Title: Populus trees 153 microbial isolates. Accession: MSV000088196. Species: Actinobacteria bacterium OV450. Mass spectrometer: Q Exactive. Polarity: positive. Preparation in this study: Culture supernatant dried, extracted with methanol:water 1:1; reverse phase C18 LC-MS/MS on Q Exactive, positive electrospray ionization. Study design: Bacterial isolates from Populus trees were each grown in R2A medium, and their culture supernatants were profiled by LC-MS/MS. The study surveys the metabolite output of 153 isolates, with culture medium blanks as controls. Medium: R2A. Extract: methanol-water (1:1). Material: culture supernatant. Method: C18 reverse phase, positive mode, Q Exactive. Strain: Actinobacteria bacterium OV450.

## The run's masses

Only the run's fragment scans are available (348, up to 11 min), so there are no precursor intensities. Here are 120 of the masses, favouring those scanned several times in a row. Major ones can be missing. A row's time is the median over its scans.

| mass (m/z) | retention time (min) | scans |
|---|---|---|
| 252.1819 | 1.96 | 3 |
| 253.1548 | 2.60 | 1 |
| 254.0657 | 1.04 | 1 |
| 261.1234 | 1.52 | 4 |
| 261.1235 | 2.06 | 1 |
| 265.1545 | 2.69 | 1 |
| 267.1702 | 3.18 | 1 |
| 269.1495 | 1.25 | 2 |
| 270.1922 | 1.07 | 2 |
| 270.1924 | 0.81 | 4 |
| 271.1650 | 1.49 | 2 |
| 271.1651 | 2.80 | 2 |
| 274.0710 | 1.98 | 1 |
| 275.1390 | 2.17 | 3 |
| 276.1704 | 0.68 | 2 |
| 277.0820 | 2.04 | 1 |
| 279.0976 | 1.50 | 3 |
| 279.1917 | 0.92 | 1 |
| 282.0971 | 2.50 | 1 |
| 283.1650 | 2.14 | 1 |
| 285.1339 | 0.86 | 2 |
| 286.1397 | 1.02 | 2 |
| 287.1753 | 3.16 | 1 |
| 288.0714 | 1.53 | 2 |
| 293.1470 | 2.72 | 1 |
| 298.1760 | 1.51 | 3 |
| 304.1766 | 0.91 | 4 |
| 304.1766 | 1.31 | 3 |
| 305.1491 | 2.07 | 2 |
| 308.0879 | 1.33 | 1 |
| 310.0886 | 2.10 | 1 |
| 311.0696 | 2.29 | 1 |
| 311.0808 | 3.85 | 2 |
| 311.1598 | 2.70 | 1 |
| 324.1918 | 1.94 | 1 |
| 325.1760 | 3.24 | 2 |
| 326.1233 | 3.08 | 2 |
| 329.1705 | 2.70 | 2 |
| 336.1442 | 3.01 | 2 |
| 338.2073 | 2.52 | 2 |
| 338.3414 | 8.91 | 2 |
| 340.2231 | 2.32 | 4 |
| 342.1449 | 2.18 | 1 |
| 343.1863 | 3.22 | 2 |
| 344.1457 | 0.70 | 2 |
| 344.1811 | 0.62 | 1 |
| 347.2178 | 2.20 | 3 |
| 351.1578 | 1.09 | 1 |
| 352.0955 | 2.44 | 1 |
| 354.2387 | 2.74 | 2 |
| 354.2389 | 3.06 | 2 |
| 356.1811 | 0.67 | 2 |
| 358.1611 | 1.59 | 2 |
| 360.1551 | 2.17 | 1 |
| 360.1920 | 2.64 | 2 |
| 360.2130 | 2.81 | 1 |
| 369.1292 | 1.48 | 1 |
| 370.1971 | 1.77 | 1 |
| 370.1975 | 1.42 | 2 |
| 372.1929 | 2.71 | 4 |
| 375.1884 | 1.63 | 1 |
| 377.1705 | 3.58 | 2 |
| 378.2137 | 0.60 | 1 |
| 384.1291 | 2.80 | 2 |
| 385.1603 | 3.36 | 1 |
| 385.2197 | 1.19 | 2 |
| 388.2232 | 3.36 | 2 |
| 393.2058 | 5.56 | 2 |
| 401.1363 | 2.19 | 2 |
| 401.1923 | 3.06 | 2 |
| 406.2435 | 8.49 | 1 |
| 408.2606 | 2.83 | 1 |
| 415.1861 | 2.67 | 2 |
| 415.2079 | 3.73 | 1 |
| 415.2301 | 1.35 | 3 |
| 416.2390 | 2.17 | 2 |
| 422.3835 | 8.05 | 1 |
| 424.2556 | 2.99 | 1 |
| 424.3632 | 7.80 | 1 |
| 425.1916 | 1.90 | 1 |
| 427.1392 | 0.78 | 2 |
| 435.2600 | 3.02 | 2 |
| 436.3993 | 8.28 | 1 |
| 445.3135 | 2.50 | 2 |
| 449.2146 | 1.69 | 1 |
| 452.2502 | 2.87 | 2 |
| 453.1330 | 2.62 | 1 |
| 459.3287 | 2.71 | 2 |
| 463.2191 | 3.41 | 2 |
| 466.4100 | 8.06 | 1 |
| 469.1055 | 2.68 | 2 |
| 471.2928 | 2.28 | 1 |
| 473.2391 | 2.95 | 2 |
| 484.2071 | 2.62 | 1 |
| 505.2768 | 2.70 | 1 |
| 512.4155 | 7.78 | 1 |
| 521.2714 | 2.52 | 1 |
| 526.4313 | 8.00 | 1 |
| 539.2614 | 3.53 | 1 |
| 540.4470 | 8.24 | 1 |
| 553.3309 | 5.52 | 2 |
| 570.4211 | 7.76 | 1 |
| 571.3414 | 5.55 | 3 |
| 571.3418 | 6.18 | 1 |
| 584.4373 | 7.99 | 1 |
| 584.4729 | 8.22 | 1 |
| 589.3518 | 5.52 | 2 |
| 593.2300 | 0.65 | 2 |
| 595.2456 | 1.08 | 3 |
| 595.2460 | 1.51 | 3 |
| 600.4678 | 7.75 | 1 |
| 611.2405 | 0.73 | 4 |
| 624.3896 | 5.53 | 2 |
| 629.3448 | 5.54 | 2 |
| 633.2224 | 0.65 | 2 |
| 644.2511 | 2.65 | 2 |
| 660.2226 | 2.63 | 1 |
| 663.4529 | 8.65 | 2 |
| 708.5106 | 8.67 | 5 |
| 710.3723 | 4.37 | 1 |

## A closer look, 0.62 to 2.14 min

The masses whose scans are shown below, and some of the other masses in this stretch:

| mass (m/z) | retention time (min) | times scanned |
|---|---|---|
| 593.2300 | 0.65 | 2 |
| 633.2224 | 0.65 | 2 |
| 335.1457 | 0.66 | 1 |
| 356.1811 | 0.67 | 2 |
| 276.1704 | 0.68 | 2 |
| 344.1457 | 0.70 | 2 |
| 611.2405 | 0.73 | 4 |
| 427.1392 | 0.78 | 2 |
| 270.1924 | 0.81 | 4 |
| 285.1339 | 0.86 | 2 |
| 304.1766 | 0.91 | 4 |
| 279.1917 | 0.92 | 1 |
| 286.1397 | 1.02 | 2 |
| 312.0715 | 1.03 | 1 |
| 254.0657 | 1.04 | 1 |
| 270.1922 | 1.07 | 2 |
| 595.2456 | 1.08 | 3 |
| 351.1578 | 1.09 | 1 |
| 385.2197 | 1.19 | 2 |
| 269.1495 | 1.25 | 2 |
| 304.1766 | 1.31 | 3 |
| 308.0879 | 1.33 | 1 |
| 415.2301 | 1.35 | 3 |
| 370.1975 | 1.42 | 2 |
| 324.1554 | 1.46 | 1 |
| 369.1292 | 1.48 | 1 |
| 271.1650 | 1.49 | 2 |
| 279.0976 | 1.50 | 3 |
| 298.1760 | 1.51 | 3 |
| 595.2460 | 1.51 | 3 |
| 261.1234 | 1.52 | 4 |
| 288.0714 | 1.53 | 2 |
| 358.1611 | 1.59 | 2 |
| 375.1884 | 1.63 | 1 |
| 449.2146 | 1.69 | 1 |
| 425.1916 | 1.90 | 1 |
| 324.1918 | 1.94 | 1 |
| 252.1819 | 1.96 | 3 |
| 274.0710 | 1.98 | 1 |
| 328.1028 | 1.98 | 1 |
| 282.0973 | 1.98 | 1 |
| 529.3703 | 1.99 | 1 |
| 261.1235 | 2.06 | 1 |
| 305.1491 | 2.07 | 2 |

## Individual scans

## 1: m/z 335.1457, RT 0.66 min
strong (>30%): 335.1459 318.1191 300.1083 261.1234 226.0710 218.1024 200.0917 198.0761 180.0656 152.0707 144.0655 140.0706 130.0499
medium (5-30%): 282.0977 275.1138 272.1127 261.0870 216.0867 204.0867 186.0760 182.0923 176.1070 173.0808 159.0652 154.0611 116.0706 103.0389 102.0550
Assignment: Losses from the precursor: NH3 to 318.1191, H2O + NH3 to 300.1083. By mass alone: 154.0611 C6H8N3O2+, 152.0707 C8H10NO2+, 144.0655 C6H10NO3+, 140.0706 C7H10NO2+, 130.0499 C5H8NO3+, 116.0706 C5H10NO2+, 103.0389 C4H7O3+, 102.0550 C4H8NO2+. Formula candidates: C14H19N6O4+, score 0.10. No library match.

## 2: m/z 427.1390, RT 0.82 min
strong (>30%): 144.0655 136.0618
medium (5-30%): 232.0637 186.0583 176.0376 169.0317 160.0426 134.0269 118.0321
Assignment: Ion C16H23N6O6S+, likely [M+H]+ of C16H22N6O6S; structure open. (p = 0.96). Class: 5'-deoxyribonucleosides.
Assigned peaks: 232.0637 C9H14NO4S+ (C7H9N5O2 lost); 186.0583 C8H12NO2S+; 176.0376 C6H10NO3S+; 169.0317 C8H9O2S+; 160.0426 C6H10NO2S+; 144.0655 C6H10NO3+; 136.0618 C5H6N5+; 134.0269 C4H8NO2S+; 118.0321 C4H8NOS+
Chance of each structure for C16H22N6O6S [M+H]+: CC(=O)NC(CCSCC1OC(n2cnc3c(N)ncnc32)C(O)C1O)C(=O)O (in silico) 0.21; not listed 0.79

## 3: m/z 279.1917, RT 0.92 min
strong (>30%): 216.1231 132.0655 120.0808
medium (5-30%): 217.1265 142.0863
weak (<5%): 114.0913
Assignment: By mass alone: 132.0655 C5H10NO3+. Formula candidates: C12H27N2O5+, score 0.42. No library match.

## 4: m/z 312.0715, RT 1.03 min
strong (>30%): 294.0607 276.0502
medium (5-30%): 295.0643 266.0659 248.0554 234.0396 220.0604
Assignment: Best ion formula, uncertain: C13H14NO8+. (p = 0.83).
Assigned peaks: 294.0607 C13H12NO7+ (H2O lost); 276.0502 C13H10NO6+ (2 H2O lost); 266.0659 C12H12NO6+ (CH2O2 lost); 248.0554 C12H10NO5+ (CH2O2 + H2O lost); 234.0396 C11H8NO5+ (C2H6O3 lost); 220.0604 C11H10NO4+ (C2H4O4 lost)

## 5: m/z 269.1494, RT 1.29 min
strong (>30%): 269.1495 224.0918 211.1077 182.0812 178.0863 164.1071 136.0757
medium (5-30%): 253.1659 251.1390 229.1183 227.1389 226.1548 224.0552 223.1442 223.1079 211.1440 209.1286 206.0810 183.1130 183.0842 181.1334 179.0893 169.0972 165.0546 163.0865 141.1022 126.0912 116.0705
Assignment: Best ion formula, uncertain: C13H21N2O4+. (p = 0.82).
Assigned peaks: 269.1495 C13H21N2O4+ (precursor); 251.1390 C13H19N2O3+ (H2O lost); 229.1183 C10H17N2O4+ (C3H4 lost); 227.1389 C11H19N2O3+ (C2H2O lost); 224.0918 C11H14NO4+ (C2H7N lost); 223.1442 C12H19N2O2+ (CH2O2 lost); 223.1079 C11H15N2O3+ (C2H6O lost); 211.1440 C11H19N2O2+ (C2H2O2 lost); 211.1077 C10H15N2O3+ (C3H6O lost); 209.1286 C11H17N2O2+ (C2H4O2 lost); 206.0810 C11H12NO3+; 183.1130 C9H15N2O2+ (C4H6O2 lost); 182.0812 C9H12NO3+ (C4H9NO lost); 181.1334 C10H17N2O+ (C3H4O3 lost); 178.0863 C10H12NO2+ (C3H9NO2 lost); 169.0972 C8H13N2O2+ (C5H8O2 lost); 165.0546 C9H9O3+ (C4H12N2O lost); 164.1071 C10H14NO+ (C3H7NO3 lost); 163.0865 C9H11N2O+ (C4H10O3 lost); 141.1022 C7H13N2O+ (C6H8O3 lost); 136.0757 C8H10NO+ (C5H11NO3 lost); 126.0912 C7H12NO+ (C6H9NO3 lost); 116.0705 C5H10NO2+ (C8H11NO2 lost)

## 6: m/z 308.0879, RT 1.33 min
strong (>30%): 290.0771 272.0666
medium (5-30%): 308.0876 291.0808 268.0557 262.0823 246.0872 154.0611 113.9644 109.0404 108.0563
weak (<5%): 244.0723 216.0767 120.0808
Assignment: Ion C13H14N3O6+, likely [M+H]+ of C13H13N3O6; structure open. (p = 0.83).
Assigned peaks: 308.0876 C13H14N3O6+ (precursor); 290.0771 C13H12N3O5+ (H2O lost); 272.0666 C13H10N3O4+ (2 H2O lost); 268.0557 C10H10N3O6+ (C3H4 lost); 262.0823 C12H12N3O4+ (CH2O2 lost); 246.0872 C12H12N3O3+ (CH2O3 lost); 244.0723 C12H10N3O3+ (CH2O2 + H2O lost); 216.0767 C11H10N3O2+ (C2H4O4 lost); 154.0611 C6H8N3O2+ (C7H6O4 lost); 120.0808 C8H10N+ (C5H4N2O6 lost); 109.0404 C5H5N2O+ (C8H9NO5 lost); 108.0563 C5H6N3+

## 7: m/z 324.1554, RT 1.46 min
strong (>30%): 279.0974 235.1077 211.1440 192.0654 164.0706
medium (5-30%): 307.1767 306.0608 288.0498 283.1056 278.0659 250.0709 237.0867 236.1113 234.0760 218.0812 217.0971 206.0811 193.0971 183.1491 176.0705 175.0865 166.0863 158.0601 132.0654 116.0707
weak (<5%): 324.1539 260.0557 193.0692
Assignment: Best ion formula, uncertain: C15H22N3O5+. (p = 0.69).
Assigned peaks: 324.1539 C15H22N3O5+ (precursor); 279.0974 C13H15N2O5+ (C2H7N lost); 250.0709 C12H12NO5+ (C3H10N2 lost); 237.0867 C11H13N2O4+ (C4H9NO lost); 235.1077 C12H15N2O3+ (C3H7NO2 lost); 234.0760 C12H12NO4+ (C3H10N2O lost); 218.0812 C12H12NO3+ (C3H10N2O2 lost); 217.0971 C12H13N2O2+ (C3H9NO3 lost); 211.1440 C11H19N2O2+ (C4H3NO3 lost); 206.0811 C11H12NO3+ (C4H10N2O2 lost); 193.0971 C10H13N2O2+ (C5H9NO3 lost); 192.0654 C10H10NO3+ (C5H12N2O2 lost); 183.1491 C10H19N2O+ (C5H3NO4 lost); 176.0705 C10H10NO2+ (C5H12N2O3 lost); 175.0865 C10H11N2O+ (C5H11NO4 lost); 166.0863 C9H12NO2+ (C6H10N2O3 lost); 164.0706 C9H10NO2+ (C6H12N2O3 lost); 158.0601 C10H8NO+ (C5H14N2O4 lost); 132.0654 C5H10NO3+ (C10H12N2O2 lost); 116.0707 C5H10NO2+

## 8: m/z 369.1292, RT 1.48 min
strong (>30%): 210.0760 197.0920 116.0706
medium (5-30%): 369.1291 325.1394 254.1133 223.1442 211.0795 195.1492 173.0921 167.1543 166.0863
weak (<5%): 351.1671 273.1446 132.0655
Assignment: Best ion formula, uncertain: C16H21N2O8+. (p = 0.51).
Assigned peaks: 369.1291 C16H21N2O8+ (precursor); 325.1394 C15H21N2O6+ (CO2 lost); 223.1442 C12H19N2O2+ (C4H2O6 lost); 210.0760 C10H12NO4+ (C6H9NO4 lost); 197.0920 C9H13N2O3+ (C7H8O5 lost); 173.0921 C7H13N2O3+ (C9H8O5 lost); 166.0863 C9H12NO2+; 132.0655 C5H10NO3+; 116.0706 C5H10NO2+

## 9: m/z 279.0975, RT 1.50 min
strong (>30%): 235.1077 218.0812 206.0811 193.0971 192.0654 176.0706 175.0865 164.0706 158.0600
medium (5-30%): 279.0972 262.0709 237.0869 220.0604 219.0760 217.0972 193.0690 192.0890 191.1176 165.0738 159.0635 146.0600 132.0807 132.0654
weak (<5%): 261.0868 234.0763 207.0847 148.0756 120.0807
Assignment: The ion is C13H15N2O5+. (p = 1.00).
Assigned peaks: 279.0972 C13H15N2O5+ (precursor); 262.0709 C13H12NO5+ (NH3 lost); 261.0868 C13H13N2O4+ (H2O lost); 237.0869 C11H13N2O4+ (C2H2O lost); 235.1077 C12H15N2O3+ (CO2 lost); 234.0763 C12H12NO4+ (CH3NO lost); 220.0604 C11H10NO4+ (C2H5NO lost); 219.0760 C11H11N2O3+ (C2H4O2 lost); 218.0812 C12H12NO3+ (CH3NO2 lost); 217.0972 C12H13N2O2+ (CH2O3 lost); 206.0811 C11H12NO3+ (C2H3NO2 lost); 193.0971 C10H13N2O2+ (C3H2O3 lost); 192.0654 C10H10NO3+ (C3H5NO2 lost); 191.1176 C11H15N2O+ (C2O4 lost); 176.0706 C10H10NO2+ (C3H5NO3 lost); 175.0865 C10H11N2O+ (C3H4O4 lost); 164.0706 C9H10NO2+ (C4H5NO3 lost); 158.0600 C10H8NO+ (C3H7NO4 lost); 148.0756 C9H10NO+ (C4H5NO4 lost); 146.0600 C9H8NO+ (C4H7NO4 lost); 132.0807 C9H10N+ (C4H5NO5 lost); 132.0654 C5H10NO3+ (C8H5NO2 lost); 120.0807 C8H10N+ (C5H5NO5 lost)

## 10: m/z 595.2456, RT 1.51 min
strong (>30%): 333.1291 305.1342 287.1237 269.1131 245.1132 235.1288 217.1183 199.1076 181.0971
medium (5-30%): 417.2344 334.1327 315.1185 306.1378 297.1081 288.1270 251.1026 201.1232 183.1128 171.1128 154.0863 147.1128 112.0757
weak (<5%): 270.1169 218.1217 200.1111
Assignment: Formula candidates: C23H39N4O14+, score 0.59. The first would be C23H38N4O14 as [M+H]+. Under C23H39N4O14+: peaks explained: 333.1291 C13H21N2O8+, 315.1185 C13H19N2O7+, 305.1342 C12H21N2O7+, 297.1081 C13H17N2O6+, 287.1237 C12H19N2O6+, 269.1131 C12H17N2O5+, 251.1026 C12H15N2O4+, 245.1132 C10H17N2O5+, 235.1288 C9H19N2O5+, 217.1183 C9H17N2O4+, 201.1232 C9H17N2O3+, 199.1076 C9H15N2O3+, 183.1128 C9H15N2O2+, 181.0971 C9H13N2O2+, 171.1128 C8H15N2O2+, 154.0863 C8H12NO2+, 147.1128 C6H15N2O2+, 112.0757 C6H10NO+. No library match.

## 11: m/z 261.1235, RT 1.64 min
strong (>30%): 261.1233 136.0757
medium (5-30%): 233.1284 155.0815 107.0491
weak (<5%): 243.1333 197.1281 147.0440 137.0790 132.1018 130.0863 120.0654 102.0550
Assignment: The ion is C14H17N2O3+. (p = 1.00). Class: Carboxylic acids and derivatives.
Assigned peaks: 261.1233 C14H17N2O3+ (precursor); 233.1284 C13H17N2O2+ (CO lost); 155.0815 C7H11N2O2+ (C7H6O lost); 147.0440 C9H7O2+ (C5H10N2O lost); 136.0757 C8H10NO+ (C6H7NO2 lost); 130.0863 C6H12NO2+ (C8H5NO lost); 120.0654 C4H10NO3+ (C10H7N lost); 107.0491 C7H7O+ (C7H10N2O2 lost); 102.0550 C4H8NO2+ (C10H9NO lost)

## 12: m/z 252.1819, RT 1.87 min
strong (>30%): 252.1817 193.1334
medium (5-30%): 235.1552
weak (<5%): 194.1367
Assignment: Ion C12H22N5O+, likely [M+H]+ of C12H21N5O; structure open. (p = 0.98).
Assigned peaks: 252.1817 C12H22N5O+ (precursor); 235.1552 C12H19N4O+ (NH3 lost); 193.1334 C11H17N2O+ (CH5N3 lost)
Chance of each structure for C12H21N5O [M+H]+: Arglecin, CC(C)Cc1ncc(CCCNC(=N)N)[nH]c1=O 0.21; CC(C)C1C(=O)C(CCCNC(=N)N)=NC=C1N 0.08; C=C1NC(CCCN=C(N)N)C(=O)N2CCCC12 (in silico) 0.03; not listed 0.68

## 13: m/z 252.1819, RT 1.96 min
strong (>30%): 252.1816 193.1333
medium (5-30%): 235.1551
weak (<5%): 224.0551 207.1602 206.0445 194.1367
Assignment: Ion C12H22N5O+, likely [M+H]+ of C12H21N5O; structure open. (p = 0.98).
Assigned peaks: 252.1816 C12H22N5O+ (precursor); 235.1551 C12H19N4O+ (NH3 lost); 207.1602 C11H19N4+ (CH3NO lost); 193.1333 C11H17N2O+ (CH5N3 lost)
Chance of each structure for C12H21N5O [M+H]+: Arglecin, CC(C)Cc1ncc(CCCNC(=N)N)[nH]c1=O 0.21; CC(C)C1C(=O)C(CCCNC(=N)N)=NC=C1N 0.08; C=C1NC(CCCN=C(N)N)C(=O)N2CCCC12 (in silico) 0.03; not listed 0.68

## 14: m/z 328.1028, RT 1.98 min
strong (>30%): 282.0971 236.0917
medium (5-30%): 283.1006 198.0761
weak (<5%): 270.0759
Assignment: Likely O=C(O)CCC(NC(Cc1ccc(O)c(O)c1)C(=O)O)C(=O)O or a close isomer (C14H17NO8, [M+H]+). (p = 0.71). Class: Carboxylic acids and derivatives.
Assigned peaks: 282.0971 C13H16NO6+ (CH2O2 lost); 236.0917 C12H14NO4+ (C2H4O4 lost); 198.0761 C9H12NO4+ (C5H6O4 lost)
Chance of each structure for C14H17NO8 [M+H]+: O=C(O)CCC(NC(Cc1ccc(O)c(O)c1)C(=O)O)C(=O)O 0.28; not listed 0.72

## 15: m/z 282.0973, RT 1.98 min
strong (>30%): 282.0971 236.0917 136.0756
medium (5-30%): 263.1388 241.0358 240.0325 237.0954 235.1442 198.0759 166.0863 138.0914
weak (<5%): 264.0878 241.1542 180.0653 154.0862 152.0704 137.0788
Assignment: The ion is C13H16NO6+. (p = 1.00).
Assigned peaks: 282.0971 C13H16NO6+ (precursor); 264.0878 C13H14NO5+ (H2O lost); 236.0917 C12H14NO4+ (CH2O2 lost); 198.0759 C9H12NO4+ (C4H4O2 lost); 180.0653 C9H10NO3+ (C4H6O3 lost); 166.0863 C9H12NO2+ (C4H4O4 lost); 154.0862 C8H12NO2+ (C5H4O4 lost); 152.0704 C8H10NO2+ (C5H6O4 lost); 138.0914 C8H12NO+ (C5H4O5 lost); 136.0756 C8H10NO+ (C5H6O5 lost)

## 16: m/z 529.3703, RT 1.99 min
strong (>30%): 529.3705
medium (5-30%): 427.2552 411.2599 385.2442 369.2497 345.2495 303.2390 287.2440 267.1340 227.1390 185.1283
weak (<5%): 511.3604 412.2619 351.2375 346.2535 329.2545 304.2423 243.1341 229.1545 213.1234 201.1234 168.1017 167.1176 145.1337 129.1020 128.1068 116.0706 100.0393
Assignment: Ion C25H49N6O6+, likely [M+H]+ of C25H48N6O6; structure open. (p = 0.99).
Assigned peaks: 529.3705 C25H49N6O6+ (precursor); 511.3604 C25H47N6O5+ (H2O lost); 427.2552 C20H35N4O6+ (C5H14N2 lost); 411.2599 C20H35N4O5+ (C5H14N2O lost); 385.2442 C18H33N4O5+ (C7H16N2O lost); 369.2497 C18H33N4O4+ (C7H16N2O2 lost); 345.2495 C16H33N4O4+ (C9H16N2O2 lost); 329.2545 C16H33N4O3+; 303.2390 C14H31N4O3+; 287.2440 C14H31N4O2+; 267.1340 C13H19N2O4+; 243.1341 C11H19N2O4+; 229.1545 C11H21N2O3+; 227.1390 C11H19N2O3+; 213.1234 C10H17N2O3+; 201.1234 C9H17N2O3+; 185.1283 C9H17N2O2+; 168.1017 C9H14NO2+; 167.1176 C9H15N2O+; 145.1337 C7H17N2O+; 129.1020 C6H13N2O+; 128.1068 C7H14NO+; 116.0706 C5H10NO2+; 100.0393 C4H6NO2+
Chance of each structure for C25H48N6O6 [M+H]+: CC(=O)NCCCCCNC(=O)CCC(=O)NCCCCCNC(=O)CCC(=O)N(O)CCCCCN (in silico) 0.05; CC(=O)NCCCCCNC(=O)CCC(=O)N(O)CCCCCNC(=O)CCC(=O)NCCCCCN (in silico) 0.04; CC(=O)NCCCCCNC(=O)CCC(=O)NCCCCCNC(=O)CCC(=O)NCCCCCNO 0.03; not listed 0.88

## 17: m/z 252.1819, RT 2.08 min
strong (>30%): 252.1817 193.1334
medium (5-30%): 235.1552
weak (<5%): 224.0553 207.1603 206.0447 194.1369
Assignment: Ion C12H22N5O+, likely [M+H]+ of C12H21N5O; structure open. (p = 0.98).
Assigned peaks: 252.1817 C12H22N5O+ (precursor); 235.1552 C12H19N4O+ (NH3 lost); 207.1603 C11H19N4+ (CH3NO lost); 193.1334 C11H17N2O+ (CH5N3 lost)
Chance of each structure for C12H21N5O [M+H]+: Arglecin, CC(C)Cc1ncc(CCCNC(=N)N)[nH]c1=O 0.21; CC(C)C1C(=O)C(CCCNC(=N)N)=NC=C1N 0.08; C=C1NC(CCCN=C(N)N)C(=O)N2CCCC12 (in silico) 0.03; not listed 0.68

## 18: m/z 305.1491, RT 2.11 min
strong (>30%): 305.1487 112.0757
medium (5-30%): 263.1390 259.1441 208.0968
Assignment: Ion C16H21N2O4+, likely [M+H]+ of C16H20N2O4; structure open. (p = 0.96). Class: Carboxylic acids and derivatives.
Assigned peaks: 305.1487 C16H21N2O4+ (precursor); 263.1390 C14H19N2O3+ (C2H2O lost); 259.1441 C15H19N2O2+ (CH2O2 lost); 208.0968 C11H14NO3+ (C5H7NO lost); 112.0757 C6H10NO+ (C10H11NO3 lost)
Chance of each structure for C16H20N2O4 [M+H]+: CC(=O)N1CCCC1C(=O)NC(Cc1ccccc1)C(=O)O 0.23; CC(=O)NC(Cc1ccccc1)C(=O)N1CCCC1C(=O)O 0.04; not listed 0.73

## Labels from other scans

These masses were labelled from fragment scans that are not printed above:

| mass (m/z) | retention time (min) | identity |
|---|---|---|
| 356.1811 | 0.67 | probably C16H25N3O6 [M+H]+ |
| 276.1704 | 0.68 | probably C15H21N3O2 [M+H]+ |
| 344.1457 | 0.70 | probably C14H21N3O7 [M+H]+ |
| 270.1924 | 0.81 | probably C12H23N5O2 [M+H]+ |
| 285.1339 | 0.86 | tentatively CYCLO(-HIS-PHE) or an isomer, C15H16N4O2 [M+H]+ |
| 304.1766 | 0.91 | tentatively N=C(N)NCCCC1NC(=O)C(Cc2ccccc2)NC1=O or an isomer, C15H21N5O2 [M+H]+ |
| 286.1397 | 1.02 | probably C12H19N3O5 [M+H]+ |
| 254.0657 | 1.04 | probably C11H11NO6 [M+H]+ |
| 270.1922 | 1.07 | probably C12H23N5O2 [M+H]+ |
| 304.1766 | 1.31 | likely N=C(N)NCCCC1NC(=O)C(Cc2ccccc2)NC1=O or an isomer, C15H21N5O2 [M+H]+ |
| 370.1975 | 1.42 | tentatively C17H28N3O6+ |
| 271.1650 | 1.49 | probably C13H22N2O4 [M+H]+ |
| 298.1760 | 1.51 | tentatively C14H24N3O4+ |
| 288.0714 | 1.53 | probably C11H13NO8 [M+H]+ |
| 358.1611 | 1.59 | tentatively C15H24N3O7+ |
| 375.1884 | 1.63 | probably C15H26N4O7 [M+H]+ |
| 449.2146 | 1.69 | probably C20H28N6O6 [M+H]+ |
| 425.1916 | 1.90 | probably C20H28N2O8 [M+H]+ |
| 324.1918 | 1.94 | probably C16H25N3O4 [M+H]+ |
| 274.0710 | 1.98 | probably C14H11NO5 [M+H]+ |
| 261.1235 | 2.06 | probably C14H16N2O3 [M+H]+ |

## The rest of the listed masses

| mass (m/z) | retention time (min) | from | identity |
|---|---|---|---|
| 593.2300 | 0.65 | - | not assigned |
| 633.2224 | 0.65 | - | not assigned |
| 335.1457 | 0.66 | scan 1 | not assigned |
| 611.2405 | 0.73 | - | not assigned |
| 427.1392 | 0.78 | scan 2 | probably C16H22N6O6S [M+H]+ |
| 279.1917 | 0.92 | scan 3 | not assigned |
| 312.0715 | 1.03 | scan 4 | tentatively C13H14NO8+ |
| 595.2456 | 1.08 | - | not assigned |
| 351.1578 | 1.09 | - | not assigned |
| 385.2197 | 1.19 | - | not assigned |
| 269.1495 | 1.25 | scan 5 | tentatively C13H21N2O4+ |
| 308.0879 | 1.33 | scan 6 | probably C13H13N3O6 [M+H]+ |
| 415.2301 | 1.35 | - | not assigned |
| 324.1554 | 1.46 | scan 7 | tentatively C15H22N3O5+ |
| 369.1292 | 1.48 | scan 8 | tentatively C16H21N2O8+ |
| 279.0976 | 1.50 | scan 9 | C13H15N2O5+ |
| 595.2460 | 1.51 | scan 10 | not assigned |
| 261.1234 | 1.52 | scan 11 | C14H17N2O3+ |
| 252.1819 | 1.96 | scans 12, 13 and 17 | probably C12H21N5O [M+H]+ |
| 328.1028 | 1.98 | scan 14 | likely O=C(O)CCC(NC(Cc1ccc(O)c(O)c1)C(=O)O)C(=O)O or an isomer, C14H17NO8 [M+H]+ |
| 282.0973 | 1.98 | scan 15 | C13H16NO6+ |
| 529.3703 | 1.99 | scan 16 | probably C25H48N6O6 [M+H]+ |
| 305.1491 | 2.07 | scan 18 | probably C16H20N2O4 [M+H]+ |